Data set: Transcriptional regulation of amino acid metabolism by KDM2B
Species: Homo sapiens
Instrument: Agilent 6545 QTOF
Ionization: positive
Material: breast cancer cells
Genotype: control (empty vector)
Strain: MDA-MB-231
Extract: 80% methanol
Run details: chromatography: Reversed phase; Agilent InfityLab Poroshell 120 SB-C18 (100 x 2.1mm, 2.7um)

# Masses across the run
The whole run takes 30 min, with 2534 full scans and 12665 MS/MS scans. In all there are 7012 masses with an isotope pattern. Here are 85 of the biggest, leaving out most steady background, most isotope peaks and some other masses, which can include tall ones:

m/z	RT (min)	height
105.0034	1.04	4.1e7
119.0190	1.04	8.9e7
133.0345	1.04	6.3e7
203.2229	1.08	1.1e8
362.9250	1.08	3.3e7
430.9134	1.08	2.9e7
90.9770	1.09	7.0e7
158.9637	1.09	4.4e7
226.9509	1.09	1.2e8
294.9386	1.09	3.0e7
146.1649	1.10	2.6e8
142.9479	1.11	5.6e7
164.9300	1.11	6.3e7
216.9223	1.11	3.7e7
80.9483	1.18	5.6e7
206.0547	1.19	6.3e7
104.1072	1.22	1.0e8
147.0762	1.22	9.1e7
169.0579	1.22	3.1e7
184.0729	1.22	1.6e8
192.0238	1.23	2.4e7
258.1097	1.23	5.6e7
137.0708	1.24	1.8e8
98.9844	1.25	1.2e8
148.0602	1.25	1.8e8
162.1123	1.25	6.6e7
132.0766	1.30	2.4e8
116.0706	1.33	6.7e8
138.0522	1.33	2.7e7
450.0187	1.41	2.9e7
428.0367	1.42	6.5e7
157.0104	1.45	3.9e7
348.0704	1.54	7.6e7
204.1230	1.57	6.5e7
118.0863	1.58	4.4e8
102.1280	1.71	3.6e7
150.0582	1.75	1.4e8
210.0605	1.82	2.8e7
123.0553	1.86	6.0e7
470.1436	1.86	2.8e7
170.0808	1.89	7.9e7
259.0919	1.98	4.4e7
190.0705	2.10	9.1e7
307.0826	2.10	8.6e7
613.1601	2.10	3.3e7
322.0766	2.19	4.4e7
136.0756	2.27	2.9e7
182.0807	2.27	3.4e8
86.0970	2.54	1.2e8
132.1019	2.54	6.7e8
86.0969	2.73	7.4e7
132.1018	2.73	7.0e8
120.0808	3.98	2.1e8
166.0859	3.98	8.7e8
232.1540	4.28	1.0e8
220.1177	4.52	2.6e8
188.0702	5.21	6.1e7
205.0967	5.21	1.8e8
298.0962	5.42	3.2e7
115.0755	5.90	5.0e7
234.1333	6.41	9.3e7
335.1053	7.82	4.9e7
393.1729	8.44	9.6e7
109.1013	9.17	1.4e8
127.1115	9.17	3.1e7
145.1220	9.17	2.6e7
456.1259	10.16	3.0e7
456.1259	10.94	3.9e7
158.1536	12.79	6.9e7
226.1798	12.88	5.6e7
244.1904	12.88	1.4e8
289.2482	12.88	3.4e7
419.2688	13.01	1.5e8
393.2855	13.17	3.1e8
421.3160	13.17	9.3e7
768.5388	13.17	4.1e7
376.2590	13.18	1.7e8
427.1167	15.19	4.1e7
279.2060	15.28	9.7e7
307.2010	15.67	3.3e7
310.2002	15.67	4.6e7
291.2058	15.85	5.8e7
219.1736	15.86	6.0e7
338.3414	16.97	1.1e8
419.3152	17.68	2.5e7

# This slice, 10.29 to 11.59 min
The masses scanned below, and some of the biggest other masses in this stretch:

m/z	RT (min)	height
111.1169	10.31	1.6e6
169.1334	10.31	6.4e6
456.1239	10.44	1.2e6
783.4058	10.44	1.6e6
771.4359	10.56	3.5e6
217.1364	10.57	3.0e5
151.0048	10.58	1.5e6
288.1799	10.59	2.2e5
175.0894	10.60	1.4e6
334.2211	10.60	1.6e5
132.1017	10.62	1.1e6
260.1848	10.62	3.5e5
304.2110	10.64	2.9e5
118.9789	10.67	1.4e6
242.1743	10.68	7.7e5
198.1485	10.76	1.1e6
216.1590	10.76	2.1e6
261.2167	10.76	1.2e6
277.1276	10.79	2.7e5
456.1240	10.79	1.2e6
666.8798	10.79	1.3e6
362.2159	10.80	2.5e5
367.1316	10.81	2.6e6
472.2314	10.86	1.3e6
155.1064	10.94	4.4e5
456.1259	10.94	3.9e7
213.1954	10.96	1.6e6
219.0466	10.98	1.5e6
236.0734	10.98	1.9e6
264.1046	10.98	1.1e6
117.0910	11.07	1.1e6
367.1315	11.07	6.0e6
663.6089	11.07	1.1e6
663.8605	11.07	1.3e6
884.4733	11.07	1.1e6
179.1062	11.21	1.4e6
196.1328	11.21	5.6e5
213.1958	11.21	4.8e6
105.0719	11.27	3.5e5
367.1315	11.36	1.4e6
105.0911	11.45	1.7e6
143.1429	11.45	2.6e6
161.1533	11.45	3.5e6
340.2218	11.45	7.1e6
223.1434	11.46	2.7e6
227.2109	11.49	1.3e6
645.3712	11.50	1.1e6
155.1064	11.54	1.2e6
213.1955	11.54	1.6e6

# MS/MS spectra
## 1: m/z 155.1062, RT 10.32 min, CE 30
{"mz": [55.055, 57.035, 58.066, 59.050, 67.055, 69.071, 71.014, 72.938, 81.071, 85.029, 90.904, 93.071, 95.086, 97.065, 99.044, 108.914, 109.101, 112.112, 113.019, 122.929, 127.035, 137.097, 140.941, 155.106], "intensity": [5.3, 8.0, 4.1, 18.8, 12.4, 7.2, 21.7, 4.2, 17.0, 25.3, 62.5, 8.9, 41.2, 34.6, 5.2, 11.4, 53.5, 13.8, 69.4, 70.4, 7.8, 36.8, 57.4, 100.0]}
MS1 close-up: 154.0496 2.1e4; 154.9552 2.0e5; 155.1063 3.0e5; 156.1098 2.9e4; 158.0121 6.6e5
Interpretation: Ion C9H15O2+, likely [M+H]+ of C9H14O2; structure open.

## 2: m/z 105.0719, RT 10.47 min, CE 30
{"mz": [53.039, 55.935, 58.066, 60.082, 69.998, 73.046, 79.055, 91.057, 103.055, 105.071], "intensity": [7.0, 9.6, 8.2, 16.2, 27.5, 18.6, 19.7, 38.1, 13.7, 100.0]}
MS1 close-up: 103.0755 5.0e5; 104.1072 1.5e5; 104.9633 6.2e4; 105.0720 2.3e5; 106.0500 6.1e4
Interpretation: Mass differences fit CH4O to 73.046. Low-mass fragments fit 103.055 C8H7+, 79.055 C6H7+. No confident formula. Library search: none.

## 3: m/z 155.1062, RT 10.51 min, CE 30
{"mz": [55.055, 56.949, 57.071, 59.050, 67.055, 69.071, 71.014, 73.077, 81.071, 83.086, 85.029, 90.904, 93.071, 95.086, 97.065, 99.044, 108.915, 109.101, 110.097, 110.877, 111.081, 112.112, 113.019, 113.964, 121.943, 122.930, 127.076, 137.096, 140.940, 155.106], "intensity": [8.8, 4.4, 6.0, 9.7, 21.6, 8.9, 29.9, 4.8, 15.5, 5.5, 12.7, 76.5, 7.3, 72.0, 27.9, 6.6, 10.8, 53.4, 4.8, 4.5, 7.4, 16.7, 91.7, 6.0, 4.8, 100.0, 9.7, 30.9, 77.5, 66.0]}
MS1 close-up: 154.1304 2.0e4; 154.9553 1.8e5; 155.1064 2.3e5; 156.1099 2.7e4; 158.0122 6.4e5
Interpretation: Ion C9H15O2+, likely [M+H]+ of C9H14O2; structure open. Some main peaks are unassigned, so the spectrum may be mixed.

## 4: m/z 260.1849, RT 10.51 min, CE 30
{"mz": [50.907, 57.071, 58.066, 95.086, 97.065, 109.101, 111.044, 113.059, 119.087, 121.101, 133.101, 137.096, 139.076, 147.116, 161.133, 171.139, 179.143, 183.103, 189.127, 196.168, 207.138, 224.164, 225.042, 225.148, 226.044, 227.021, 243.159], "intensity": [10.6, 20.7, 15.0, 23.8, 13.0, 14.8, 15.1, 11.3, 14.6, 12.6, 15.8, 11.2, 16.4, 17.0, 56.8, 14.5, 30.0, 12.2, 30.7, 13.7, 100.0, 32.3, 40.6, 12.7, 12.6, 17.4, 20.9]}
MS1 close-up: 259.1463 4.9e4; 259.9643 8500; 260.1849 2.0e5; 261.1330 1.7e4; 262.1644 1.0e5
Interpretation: Ion C13H26NO4+, likely [M+NH4]+ of C13H22O4; structure open. Estimated probability 0.85.
Peak assignments: 243.159 = C13H23O4+ (loss of NH3); 207.138 = C13H19O2+ (loss of 2 H2O + NH3); 183.103 = C10H15O3+; 171.139 = C10H19O2+ (loss of C3H7NO2); 161.133 = C12H17+; 139.076 = C8H11O2+; 137.096 = C9H13O+; 133.101 = C10H13+; 121.101 = C9H13+; 119.087 = C9H11+; 113.059 = C6H9O2+ (loss of C7H17NO2); 111.044 = C6H7O2+; 109.101 = C8H13+ (loss of C5H13NO4); 97.065 = C6H9O+ (loss of C7H17NO3); 95.086 = C7H11+ (loss of C6H15NO4); 57.071 = C4H9+

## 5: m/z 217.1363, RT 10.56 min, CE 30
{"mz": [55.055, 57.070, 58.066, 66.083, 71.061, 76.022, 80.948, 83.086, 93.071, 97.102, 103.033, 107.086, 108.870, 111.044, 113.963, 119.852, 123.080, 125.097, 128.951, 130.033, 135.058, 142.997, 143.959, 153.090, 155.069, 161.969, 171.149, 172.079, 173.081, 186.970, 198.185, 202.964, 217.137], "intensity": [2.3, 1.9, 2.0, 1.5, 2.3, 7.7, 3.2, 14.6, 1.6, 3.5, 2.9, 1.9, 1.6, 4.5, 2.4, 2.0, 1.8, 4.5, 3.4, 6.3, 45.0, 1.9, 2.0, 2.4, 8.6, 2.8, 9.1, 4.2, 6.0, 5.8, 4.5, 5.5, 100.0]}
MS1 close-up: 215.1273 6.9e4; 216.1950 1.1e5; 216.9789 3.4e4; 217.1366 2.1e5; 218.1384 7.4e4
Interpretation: Low-mass fragments fit 125.097 C8H13O+, 97.102 C7H13+, 83.086 C6H11+. No confident formula. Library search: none.

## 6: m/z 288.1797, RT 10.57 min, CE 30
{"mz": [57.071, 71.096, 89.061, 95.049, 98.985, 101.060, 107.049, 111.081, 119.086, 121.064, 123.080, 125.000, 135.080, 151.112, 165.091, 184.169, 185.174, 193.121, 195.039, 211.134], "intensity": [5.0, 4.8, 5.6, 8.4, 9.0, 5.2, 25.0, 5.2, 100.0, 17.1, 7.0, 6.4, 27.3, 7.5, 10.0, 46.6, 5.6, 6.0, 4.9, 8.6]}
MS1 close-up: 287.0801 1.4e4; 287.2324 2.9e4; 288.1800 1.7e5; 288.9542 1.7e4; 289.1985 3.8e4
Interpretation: Ion C14H26NO5+, likely [M+NH4]+ of C14H22O5; structure open. Estimated probability 0.79.
Peak assignments: 211.134 = C12H19O3+ (loss of C2H7NO2); 151.112 = C10H15O+ (loss of C4H11NO4); 135.080 = C9H11O+; 123.080 = C8H11O+ (loss of C6H15NO4); 121.064 = C8H9O+; 119.086 = C9H11+; 111.081 = C7H11O+ (loss of C7H15NO4); 107.049 = C7H7O+; 101.060 = C5H9O2+ (loss of C9H17NO3); 95.049 = C6H7O+ (loss of C8H19NO4); 89.061 = C4H9O2+ (loss of C10H17NO3); 57.071 = C4H9+

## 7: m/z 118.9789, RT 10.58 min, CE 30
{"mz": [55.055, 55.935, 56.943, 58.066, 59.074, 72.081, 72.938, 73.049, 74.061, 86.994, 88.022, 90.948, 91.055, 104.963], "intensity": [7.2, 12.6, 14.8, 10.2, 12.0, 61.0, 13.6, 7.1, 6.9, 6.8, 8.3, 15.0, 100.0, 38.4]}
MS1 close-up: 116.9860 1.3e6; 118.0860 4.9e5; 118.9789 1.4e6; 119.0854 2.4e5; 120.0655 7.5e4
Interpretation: Likely inorganic or metal-containing ion. A better scan would help confirm this. Estimated probability 0.78.

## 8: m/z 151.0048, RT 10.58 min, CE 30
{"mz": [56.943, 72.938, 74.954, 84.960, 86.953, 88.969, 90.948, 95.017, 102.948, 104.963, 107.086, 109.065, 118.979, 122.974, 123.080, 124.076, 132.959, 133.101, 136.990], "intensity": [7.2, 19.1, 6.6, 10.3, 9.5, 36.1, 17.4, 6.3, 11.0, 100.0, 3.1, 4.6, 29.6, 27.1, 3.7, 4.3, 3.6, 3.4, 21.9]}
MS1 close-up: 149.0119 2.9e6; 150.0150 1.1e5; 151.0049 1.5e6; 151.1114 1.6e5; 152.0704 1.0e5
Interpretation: Likely inorganic or metal-containing ion. Estimated probability 0.80.

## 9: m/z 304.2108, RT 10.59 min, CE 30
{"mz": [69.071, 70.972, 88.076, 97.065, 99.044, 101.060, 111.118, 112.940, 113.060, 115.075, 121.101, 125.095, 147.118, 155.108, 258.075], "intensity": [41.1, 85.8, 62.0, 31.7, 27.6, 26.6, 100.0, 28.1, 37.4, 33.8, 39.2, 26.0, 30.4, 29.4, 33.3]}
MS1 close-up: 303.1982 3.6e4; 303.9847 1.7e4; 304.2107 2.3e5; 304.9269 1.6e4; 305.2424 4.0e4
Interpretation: Tentative composition C15H30NO5+. A better scan would help confirm this. Estimated probability 0.77.
Peak assignments: 155.108 = C9H15O2+ (loss of C6H15NO3); 147.118 = C11H15+; 121.101 = C9H13+; 115.075 = C6H11O2+ (loss of C9H19NO3); 113.060 = C6H9O2+ (loss of C9H21NO3); 111.118 = C8H15+ (loss of C7H15NO5); 101.060 = C5H9O2+; 99.044 = C5H7O2+; 97.065 = C6H9O+; 88.076 = C4H10NO+; 69.071 = C5H9+

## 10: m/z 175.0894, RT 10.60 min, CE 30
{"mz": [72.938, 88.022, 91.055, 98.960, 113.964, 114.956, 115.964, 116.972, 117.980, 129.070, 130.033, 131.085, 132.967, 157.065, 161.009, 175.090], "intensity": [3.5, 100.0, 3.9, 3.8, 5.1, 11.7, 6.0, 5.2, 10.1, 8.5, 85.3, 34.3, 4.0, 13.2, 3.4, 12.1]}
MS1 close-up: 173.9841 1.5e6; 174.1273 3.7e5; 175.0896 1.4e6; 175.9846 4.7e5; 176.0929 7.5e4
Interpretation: Ion C7H15N2OS+, likely [M+H]+ of C7H14N2OS; structure open. Estimated probability 0.86.
Chance of each structure for C7H14N2OS [M+H]+: N,N-dimethylmorpholine-4-carbothioamide, CN(C)C(=S)N1CCOCC1: 0.36; none of these: 0.64
Peak assignments: 175.090 = C7H15N2OS+ precursor; 130.033 = C5H8NOS+ (loss of C2H7N); 88.022 = C3H6NS+ (loss of C4H9NO)

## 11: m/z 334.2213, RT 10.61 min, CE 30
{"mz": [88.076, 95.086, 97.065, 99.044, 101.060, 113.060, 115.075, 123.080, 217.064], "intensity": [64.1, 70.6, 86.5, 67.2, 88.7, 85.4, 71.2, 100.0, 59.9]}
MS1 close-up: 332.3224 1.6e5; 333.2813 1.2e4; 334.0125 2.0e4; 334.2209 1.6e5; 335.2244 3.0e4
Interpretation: Tentative composition C16H32NO6+. Estimated probability 0.83.
Peak assignments: 123.080 = C8H11O+; 115.075 = C6H11O2+; 113.060 = C6H9O2+; 101.060 = C5H9O2+; 99.044 = C5H7O2+; 97.065 = C6H9O+; 95.086 = C7H11+

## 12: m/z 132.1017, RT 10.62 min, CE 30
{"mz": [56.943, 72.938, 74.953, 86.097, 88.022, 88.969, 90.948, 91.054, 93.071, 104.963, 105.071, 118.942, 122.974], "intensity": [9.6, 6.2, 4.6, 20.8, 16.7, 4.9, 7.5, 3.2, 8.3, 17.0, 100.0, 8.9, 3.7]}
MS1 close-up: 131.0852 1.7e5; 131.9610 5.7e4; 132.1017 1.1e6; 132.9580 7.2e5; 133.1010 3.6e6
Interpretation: Composition C6H14NO2+; not identified further. Some main peaks are unassigned, so the spectrum may be mixed.

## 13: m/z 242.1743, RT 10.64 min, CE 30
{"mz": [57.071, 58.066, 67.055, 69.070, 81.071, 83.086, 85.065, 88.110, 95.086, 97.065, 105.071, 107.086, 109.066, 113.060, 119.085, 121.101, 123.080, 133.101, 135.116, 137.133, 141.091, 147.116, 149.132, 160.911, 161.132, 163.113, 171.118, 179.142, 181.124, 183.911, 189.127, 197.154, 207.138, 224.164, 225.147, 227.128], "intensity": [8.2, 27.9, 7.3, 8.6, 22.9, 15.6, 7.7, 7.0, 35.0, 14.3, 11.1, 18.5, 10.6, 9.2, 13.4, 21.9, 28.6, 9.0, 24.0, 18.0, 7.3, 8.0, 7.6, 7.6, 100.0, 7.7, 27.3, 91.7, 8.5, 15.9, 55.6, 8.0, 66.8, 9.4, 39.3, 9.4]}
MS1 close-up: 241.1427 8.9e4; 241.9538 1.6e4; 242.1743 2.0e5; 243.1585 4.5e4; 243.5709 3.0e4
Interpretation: Composition C13H24NO3+; not identified further. Estimated probability 0.99.
Peak assignments: 207.138 = C13H19O2+ (loss of H2O + NH3); 197.154 = C12H21O2+ (loss of CH3NO); 181.124 = C11H17O2+ (loss of C2H7NO); 171.118 = C13H15+; 163.113 = C11H15O+; 141.091 = C8H13O2+ (loss of C5H11NO); 137.133 = C10H17+ (loss of C3H7NO3); 133.101 = C10H13+; 123.080 = C8H11O+ (loss of C5H13NO2); 121.101 = C9H13+ (loss of C4H11NO3); 119.085 = C9H11+; 113.060 = C6H9O2+ (loss of C7H15NO); 109.066 = C7H9O+ (loss of C6H15NO2); 107.086 = C8H11+ (loss of C5H13NO3); 105.071 = C8H9+; 97.065 = C6H9O+ (loss of C7H15NO2); 95.086 = C7H11+ (loss of C6H13NO3); 85.065 = C5H9O+ (loss of C8H15NO2); 83.086 = C6H11+ (loss of C7H13NO3); 81.071 = C6H9+ (loss of C7H15NO3); 69.070 = C5H9+ (loss of C8H15NO3); 67.055 = C5H7+ (loss of C8H17NO3); 58.066 = C3H8N+ (loss of C10H16O3); 57.071 = C4H9+ (loss of C9H15NO3)

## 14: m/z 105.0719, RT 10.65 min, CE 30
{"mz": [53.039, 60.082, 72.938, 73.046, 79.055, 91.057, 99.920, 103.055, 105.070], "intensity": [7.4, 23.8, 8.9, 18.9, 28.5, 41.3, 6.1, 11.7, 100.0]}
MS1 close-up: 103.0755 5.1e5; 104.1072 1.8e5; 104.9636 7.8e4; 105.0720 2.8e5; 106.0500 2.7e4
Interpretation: Mass differences fit CH4O to 73.046. Low-mass fragments fit 103.055 C8H7+, 79.055 C6H7+. No confident formula. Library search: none.

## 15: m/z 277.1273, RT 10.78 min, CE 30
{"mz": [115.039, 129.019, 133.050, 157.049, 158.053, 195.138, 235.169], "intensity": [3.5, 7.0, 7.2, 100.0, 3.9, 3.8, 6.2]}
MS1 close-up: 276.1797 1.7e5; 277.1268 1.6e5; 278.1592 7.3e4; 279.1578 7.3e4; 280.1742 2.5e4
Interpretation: [M+H]+ of C12H20O7; best candidate, uncertain: Triethyl citrate, CCOC(=O)CC(O)(CC(=O)OCC)C(=O)OCC. Another ion of the same compound would help confirm this. Estimated probability 0.51.
Peak assignments: 157.049 = C7H9O4+ (loss of C5H12O3); 133.050 = C5H9O4+ (loss of C7H12O3); 129.019 = C5H5O4+ (loss of C7H16O3)

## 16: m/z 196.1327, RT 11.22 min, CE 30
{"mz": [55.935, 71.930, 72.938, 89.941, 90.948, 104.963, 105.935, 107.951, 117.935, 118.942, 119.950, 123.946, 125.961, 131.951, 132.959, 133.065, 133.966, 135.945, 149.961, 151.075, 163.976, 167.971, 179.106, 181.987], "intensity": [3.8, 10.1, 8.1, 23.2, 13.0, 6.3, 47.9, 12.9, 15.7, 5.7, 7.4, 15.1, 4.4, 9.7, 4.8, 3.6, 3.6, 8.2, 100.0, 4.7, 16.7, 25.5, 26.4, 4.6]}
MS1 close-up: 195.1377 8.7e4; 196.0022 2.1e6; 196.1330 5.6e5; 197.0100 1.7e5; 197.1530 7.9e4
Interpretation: Composition C11H18NO2+; not identified further. Another ion of the same compound would help confirm this. Some main peaks are unassigned, so the spectrum may be mixed. The spectrum may be mixed.

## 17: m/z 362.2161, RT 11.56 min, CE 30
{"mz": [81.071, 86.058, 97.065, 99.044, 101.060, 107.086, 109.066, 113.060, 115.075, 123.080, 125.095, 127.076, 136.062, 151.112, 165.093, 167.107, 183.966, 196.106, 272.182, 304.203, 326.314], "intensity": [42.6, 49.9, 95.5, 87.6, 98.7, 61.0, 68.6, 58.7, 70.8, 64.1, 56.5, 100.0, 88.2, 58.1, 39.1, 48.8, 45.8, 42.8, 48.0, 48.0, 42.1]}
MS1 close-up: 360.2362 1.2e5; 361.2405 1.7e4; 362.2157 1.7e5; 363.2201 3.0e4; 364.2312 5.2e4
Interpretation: Tentative composition C17H32NO7+. Estimated probability 0.66.
Peak assignments: 167.107 = C10H15O2+ (loss of C7H17NO5); 151.112 = C10H15O+; 127.076 = C7H11O2+; 123.080 = C8H11O+; 115.075 = C6H11O2+; 113.060 = C6H9O2+; 109.066 = C7H9O+; 107.086 = C8H11+; 101.060 = C5H9O2+; 99.044 = C5H7O2+; 97.065 = C6H9O+; 81.071 = C6H9+

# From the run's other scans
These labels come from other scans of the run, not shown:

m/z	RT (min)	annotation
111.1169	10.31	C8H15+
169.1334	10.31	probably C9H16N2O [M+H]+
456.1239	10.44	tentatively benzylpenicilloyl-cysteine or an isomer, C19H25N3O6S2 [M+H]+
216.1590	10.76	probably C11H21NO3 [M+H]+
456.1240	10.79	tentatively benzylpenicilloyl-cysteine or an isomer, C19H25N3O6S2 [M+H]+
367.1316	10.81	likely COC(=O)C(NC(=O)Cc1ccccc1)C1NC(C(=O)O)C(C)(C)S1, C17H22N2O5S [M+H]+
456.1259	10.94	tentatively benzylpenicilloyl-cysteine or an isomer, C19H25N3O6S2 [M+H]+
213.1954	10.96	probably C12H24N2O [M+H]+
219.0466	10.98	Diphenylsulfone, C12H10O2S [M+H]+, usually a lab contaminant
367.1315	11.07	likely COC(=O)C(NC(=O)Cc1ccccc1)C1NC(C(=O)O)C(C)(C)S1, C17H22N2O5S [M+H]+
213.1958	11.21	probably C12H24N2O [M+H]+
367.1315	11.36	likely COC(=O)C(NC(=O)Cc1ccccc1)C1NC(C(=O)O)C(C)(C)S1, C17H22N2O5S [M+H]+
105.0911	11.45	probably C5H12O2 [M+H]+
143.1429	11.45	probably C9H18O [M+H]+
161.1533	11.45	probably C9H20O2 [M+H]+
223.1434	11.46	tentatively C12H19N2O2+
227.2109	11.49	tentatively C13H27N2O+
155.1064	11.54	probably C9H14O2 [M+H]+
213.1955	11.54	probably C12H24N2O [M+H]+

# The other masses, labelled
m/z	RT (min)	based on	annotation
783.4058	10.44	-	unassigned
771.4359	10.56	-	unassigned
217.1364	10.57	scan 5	unassigned
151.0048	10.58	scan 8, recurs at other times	probably an inorganic or metal-containing ion (perhaps background, or a peak's tail)
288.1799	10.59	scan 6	probably C14H22O5 [M+NH4]+
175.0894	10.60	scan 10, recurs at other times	probably C7H14N2OS [M+H]+ (perhaps background, or a peak's tail)
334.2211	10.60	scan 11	tentatively C16H32NO6+
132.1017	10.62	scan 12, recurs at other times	probably C6H14NO2+ (the spectrum may be mixed) (perhaps background, or a peak's tail)
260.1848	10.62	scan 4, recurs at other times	probably C13H22O4 [M+NH4]+ (perhaps background, or a peak's tail)
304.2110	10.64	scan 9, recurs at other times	tentatively C15H30NO5+ (perhaps background, or a peak's tail)
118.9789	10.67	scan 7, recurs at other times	probably an inorganic or metal-containing ion (perhaps background, or a peak's tail)
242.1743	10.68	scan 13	C13H24NO3+
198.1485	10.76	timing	probably [M+H-H2O]+ of the molecule that gives 216.1590 (C11H21NO3)
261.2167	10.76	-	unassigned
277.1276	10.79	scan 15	tentatively Triethyl citrate, C12H20O7 [M+H]+, usually a lab contaminant
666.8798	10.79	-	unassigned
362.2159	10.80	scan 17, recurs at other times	tentatively C17H32NO7+ (perhaps background, or a peak's tail)
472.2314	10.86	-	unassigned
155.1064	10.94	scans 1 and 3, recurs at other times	probably C9H14O2 [M+H]+ (perhaps background, or a peak's tail)
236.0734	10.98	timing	probably [M+NH4]+ of the molecule that gives 219.0466 (Diphenylsulfone), usually a lab contaminant
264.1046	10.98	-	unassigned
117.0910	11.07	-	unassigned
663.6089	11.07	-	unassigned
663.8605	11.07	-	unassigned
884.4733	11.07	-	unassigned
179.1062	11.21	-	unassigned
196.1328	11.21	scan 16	probably C11H18NO2+ (the spectrum may be mixed)
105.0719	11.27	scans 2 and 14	unassigned
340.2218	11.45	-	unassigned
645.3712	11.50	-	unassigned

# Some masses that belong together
- At 10.76 min, 2 masses probably come from one molecule, C11H21NO3: 216.1590 [M+H]+ and 198.1485 [M+H-H2O]+.
- At 10.98 min, 2 masses probably come from one molecule, Diphenylsulfone (C12H10O2S), usually a lab contaminant: 219.0466 [M+H]+ and 236.0734 [M+NH4]+.